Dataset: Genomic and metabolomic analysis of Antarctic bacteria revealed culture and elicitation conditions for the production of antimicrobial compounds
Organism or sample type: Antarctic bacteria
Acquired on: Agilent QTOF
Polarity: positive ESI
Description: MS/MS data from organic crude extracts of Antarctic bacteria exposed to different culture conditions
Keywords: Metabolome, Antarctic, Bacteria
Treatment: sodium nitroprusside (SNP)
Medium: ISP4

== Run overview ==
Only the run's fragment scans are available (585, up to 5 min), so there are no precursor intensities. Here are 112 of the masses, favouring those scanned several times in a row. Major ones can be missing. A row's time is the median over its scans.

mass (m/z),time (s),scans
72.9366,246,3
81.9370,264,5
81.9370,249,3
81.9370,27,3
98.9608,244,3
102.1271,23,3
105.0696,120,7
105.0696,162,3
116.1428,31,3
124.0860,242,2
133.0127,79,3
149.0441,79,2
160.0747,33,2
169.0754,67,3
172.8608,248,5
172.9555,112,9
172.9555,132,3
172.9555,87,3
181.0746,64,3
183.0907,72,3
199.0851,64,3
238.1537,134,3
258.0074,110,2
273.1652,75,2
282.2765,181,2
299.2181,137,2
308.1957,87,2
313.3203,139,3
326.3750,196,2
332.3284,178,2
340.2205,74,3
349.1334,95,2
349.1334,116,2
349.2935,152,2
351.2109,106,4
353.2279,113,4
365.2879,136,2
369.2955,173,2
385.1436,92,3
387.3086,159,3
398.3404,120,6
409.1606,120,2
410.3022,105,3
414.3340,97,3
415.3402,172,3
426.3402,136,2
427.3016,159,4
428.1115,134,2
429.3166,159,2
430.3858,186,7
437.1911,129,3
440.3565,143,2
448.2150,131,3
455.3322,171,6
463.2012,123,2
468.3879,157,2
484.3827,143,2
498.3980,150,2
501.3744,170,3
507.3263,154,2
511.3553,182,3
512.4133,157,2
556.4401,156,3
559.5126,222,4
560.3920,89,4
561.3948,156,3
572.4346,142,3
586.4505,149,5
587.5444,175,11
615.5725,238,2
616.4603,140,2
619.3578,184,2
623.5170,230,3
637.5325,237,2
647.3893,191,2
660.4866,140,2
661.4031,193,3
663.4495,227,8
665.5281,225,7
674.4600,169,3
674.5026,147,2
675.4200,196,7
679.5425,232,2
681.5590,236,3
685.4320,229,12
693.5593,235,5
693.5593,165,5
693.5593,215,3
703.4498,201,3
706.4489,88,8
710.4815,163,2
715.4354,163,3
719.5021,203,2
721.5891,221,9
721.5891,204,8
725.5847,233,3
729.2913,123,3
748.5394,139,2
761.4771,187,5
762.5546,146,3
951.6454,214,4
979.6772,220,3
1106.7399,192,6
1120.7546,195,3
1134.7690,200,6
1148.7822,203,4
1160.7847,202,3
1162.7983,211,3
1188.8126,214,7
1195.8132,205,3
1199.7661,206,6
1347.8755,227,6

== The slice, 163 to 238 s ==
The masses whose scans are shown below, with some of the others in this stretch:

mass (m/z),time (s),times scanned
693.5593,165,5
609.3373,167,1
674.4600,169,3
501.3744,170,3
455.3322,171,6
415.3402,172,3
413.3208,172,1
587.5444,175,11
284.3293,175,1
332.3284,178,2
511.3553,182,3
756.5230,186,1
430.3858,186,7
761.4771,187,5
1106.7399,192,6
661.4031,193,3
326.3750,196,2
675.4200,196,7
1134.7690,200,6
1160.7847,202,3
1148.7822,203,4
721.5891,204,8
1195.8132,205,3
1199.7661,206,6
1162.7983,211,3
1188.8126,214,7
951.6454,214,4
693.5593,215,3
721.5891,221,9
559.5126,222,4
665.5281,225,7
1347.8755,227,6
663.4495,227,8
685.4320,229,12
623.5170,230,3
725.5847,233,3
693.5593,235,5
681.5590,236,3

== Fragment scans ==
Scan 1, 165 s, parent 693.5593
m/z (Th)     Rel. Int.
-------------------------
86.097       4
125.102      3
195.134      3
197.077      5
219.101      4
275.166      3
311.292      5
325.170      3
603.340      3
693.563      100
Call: Low-mass fragments fit 86.097 C5H12N+. Possible markers: 86.097 (leucine or isoleucine immonium). No formula scored well. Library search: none.

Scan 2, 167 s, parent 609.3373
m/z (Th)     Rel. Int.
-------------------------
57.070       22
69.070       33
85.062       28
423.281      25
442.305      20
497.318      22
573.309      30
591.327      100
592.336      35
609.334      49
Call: Mass differences fit H2O to 591.327. Low-mass fragments fit 69.070 C5H9+, 57.070 C4H9+. No formula scored well. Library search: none.

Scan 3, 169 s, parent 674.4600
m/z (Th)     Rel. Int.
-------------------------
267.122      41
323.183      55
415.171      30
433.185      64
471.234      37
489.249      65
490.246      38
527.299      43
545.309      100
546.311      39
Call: Composition C39H64NO8+; not identified further. (p = 0.94).
Peaks:
- m/z 267.122 C14H19O5+
- m/z 323.183 C18H27O5+
- m/z 433.185 C23H29O8+
- m/z 489.249 C27H37O8+
- m/z 490.246 C26H36NO8+
- m/z 545.309 C31H45O8+

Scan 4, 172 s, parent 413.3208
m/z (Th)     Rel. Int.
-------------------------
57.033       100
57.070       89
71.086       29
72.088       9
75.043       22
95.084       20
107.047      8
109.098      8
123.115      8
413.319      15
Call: Composition C24H45O5+; not identified further. (p = 0.97).
Peaks:
- m/z 57.033 C3H5O+
- m/z 57.070 C4H9+
- m/z 71.086 C5H11+
- m/z 75.043 C3H7O2+
- m/z 95.084 C7H11+
- m/z 123.115 C9H15+

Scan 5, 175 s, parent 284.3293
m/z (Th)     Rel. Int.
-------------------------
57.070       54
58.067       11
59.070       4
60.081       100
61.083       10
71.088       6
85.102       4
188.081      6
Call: Ion C19H42N+, likely [M]+ of C19H42N; structure open. (p = 0.99). Likely class: Organonitrogen compounds.
Structure candidates for C19H42N [M]+, most likely first:
- cetrimonium, CCCCCCCCCCCCCCCC[N+](C)(C)C 0.17
- not listed 0.83
Peaks:
- m/z 57.070 C4H9+
- m/z 60.081 C3H10N+

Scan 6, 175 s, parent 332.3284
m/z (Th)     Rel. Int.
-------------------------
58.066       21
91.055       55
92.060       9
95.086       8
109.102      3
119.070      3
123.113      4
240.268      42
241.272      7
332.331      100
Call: [M]+ of C23H42N: Benzyl-dimethyl-tetradecylammonium, CCCCCCCCCCCCCC[N+](C)(C)Cc1ccccc1, or an isomer much like it. (p = 0.95).
Peaks:
- m/z 58.066 C3H8N+
- m/z 91.055 C7H7+
- m/z 95.086 C7H11+
- m/z 109.102 C8H13+
- m/z 240.268 C16H34N+ (loss of C7H8)
- m/z 332.331 C23H42N+ (precursor)

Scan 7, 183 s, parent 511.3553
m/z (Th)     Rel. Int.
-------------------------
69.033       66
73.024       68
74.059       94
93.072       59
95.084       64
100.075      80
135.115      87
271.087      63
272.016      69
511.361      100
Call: Low-mass fragments fit 74.059 C3H8NO+. Ranked ion formulas (unconfirmed): C28H51N2O4S+, score 0.19. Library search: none.

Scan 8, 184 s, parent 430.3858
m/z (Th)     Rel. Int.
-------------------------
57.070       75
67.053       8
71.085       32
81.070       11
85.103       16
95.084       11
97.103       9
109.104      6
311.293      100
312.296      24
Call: Composition C25H52NO4+; not identified further. (p = 0.93).
Structure candidates for C25H52NO4 [M]+, most likely first:
- bis(2-hydroxyethyl)-methyl-(2-octadecanoyloxyethyl)azanium, CCCCCCCCCCCCCCCCCC(=O)OCC[N+](C)(CCO)CCO 0.36
- not listed 0.64
Peaks:
- m/z 57.070 C4H9+
- m/z 67.053 C5H7+
- m/z 71.085 C5H11+
- m/z 81.070 C6H9+
- m/z 95.084 C7H11+
- m/z 311.293 C20H39O2+

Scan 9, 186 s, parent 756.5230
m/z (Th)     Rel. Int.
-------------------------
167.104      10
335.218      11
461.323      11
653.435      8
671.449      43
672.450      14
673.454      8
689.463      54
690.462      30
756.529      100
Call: Composition C41H74NO11+; not identified further. (p = 0.98).
Peaks:
- m/z 335.218 C20H31O4+
- m/z 461.323 C28H45O5+
- m/z 653.435 C40H61O7+
- m/z 671.449 C40H63O8+
- m/z 672.450 C39H62NO8+
- m/z 689.463 C40H65O9+
- m/z 690.462 C39H64NO9+
- m/z 756.529 C41H74NO11+ (precursor)

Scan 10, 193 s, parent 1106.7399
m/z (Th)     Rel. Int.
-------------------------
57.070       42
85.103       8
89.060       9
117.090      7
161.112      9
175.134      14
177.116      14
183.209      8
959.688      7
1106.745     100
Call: Low-mass fragments fit 89.060 C4H9O2+, 57.070 C4H9+. Possible markers: 89.060 (polyethylene glycol unit). No formula scored well. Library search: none.

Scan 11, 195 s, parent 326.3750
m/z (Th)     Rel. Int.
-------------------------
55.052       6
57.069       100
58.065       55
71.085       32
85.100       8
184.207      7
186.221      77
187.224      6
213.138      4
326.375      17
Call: [M]+ of C22H48N: Didecyl-dimethylammonium, CCCCCCCCCC[N+](C)(C)CCCCCCCCCC, or an isomer much like it. (p = 0.97).
Peaks:
- m/z 57.069 C4H9+
- m/z 58.065 C3H8N+
- m/z 71.085 C5H11+
- m/z 85.100 C6H13+
- m/z 184.207 C12H26N+
- m/z 186.221 C12H28N+
- m/z 326.375 C22H48N+ (precursor)

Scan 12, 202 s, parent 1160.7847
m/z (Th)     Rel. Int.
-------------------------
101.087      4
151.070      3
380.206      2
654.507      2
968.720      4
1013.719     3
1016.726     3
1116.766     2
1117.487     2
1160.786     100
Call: No formula scored well. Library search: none.

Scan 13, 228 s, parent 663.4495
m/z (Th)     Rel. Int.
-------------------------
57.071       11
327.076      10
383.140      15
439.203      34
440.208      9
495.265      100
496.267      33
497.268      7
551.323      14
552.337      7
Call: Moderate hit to Tris(2,4-di-tert-butylphenyl)phosphate, c1(C(C)(C)C)ccc(OP(=O)(Oc2ccc(C(C)(C)C)cc2C(C)(C)C)Oc2ccc(C(C)(C)C)cc2C(C)(C)C)c(C(C)(C)C)c1; C42H63O4P as [M+H]+. The formula is firmer than the structure.
Peaks:
- m/z 383.140 C22H24O4P+
- m/z 439.203 C26H32O4P+
- m/z 495.265 C30H40O4P+

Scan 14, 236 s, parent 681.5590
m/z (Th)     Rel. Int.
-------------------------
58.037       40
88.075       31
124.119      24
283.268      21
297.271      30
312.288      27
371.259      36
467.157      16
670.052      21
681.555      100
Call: Low-mass fragments fit 88.075 C4H10NO+. No formula scored well. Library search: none.

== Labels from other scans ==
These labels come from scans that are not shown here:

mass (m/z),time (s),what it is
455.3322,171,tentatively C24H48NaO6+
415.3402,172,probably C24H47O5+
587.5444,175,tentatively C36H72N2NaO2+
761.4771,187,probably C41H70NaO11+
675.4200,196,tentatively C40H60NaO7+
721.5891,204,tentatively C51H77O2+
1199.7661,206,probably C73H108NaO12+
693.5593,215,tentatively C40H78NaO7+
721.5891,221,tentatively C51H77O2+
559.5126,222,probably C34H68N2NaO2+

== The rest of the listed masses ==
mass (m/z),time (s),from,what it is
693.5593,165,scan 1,unlabelled
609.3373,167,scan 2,unlabelled
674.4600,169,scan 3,C39H64NO8+
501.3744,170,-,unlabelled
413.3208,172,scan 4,C24H45O5+
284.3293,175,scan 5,probably C19H42N [M]+
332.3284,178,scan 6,"Benzyl-dimethyl-tetradecylammonium or an isomer, C23H42N [M]+, usually a lab contaminant"
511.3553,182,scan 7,unlabelled
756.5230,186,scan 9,C41H74NO11+
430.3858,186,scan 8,C25H52NO4+
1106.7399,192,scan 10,unlabelled
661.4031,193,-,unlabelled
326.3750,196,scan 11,"Didecyl-dimethylammonium or an isomer, C22H48N [M]+, usually a lab contaminant"
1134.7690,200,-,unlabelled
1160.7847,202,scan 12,unlabelled
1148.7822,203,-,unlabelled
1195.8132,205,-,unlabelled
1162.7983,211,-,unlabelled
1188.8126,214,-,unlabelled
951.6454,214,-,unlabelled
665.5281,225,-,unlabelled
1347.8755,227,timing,"probably [2M+Na]+ of the molecule that gives 663.4495 (tentatively Tris(2,4-di-tert-butylphenyl)phosphate or an isomer), usually a lab contaminant"
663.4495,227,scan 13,"tentatively Tris(2,4-di-tert-butylphenyl)phosphate or an isomer, C42H63O4P [M+H]+, usually a lab contaminant"
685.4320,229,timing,"probably [M+Na]+ of the molecule that gives 663.4495 (tentatively Tris(2,4-di-tert-butylphenyl)phosphate or an isomer), usually a lab contaminant"
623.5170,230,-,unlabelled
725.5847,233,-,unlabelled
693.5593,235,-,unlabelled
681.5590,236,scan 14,unlabelled

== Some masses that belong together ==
- At 227 s, 3 masses probably come from one molecule, tentatively Tris(2,4-di-tert-butylphenyl)phosphate or an isomer (C42H63O4P), usually a lab contaminant: 663.4495 [M+H]+, 685.4320 [M+Na]+ and 1347.8755 [2M+Na]+.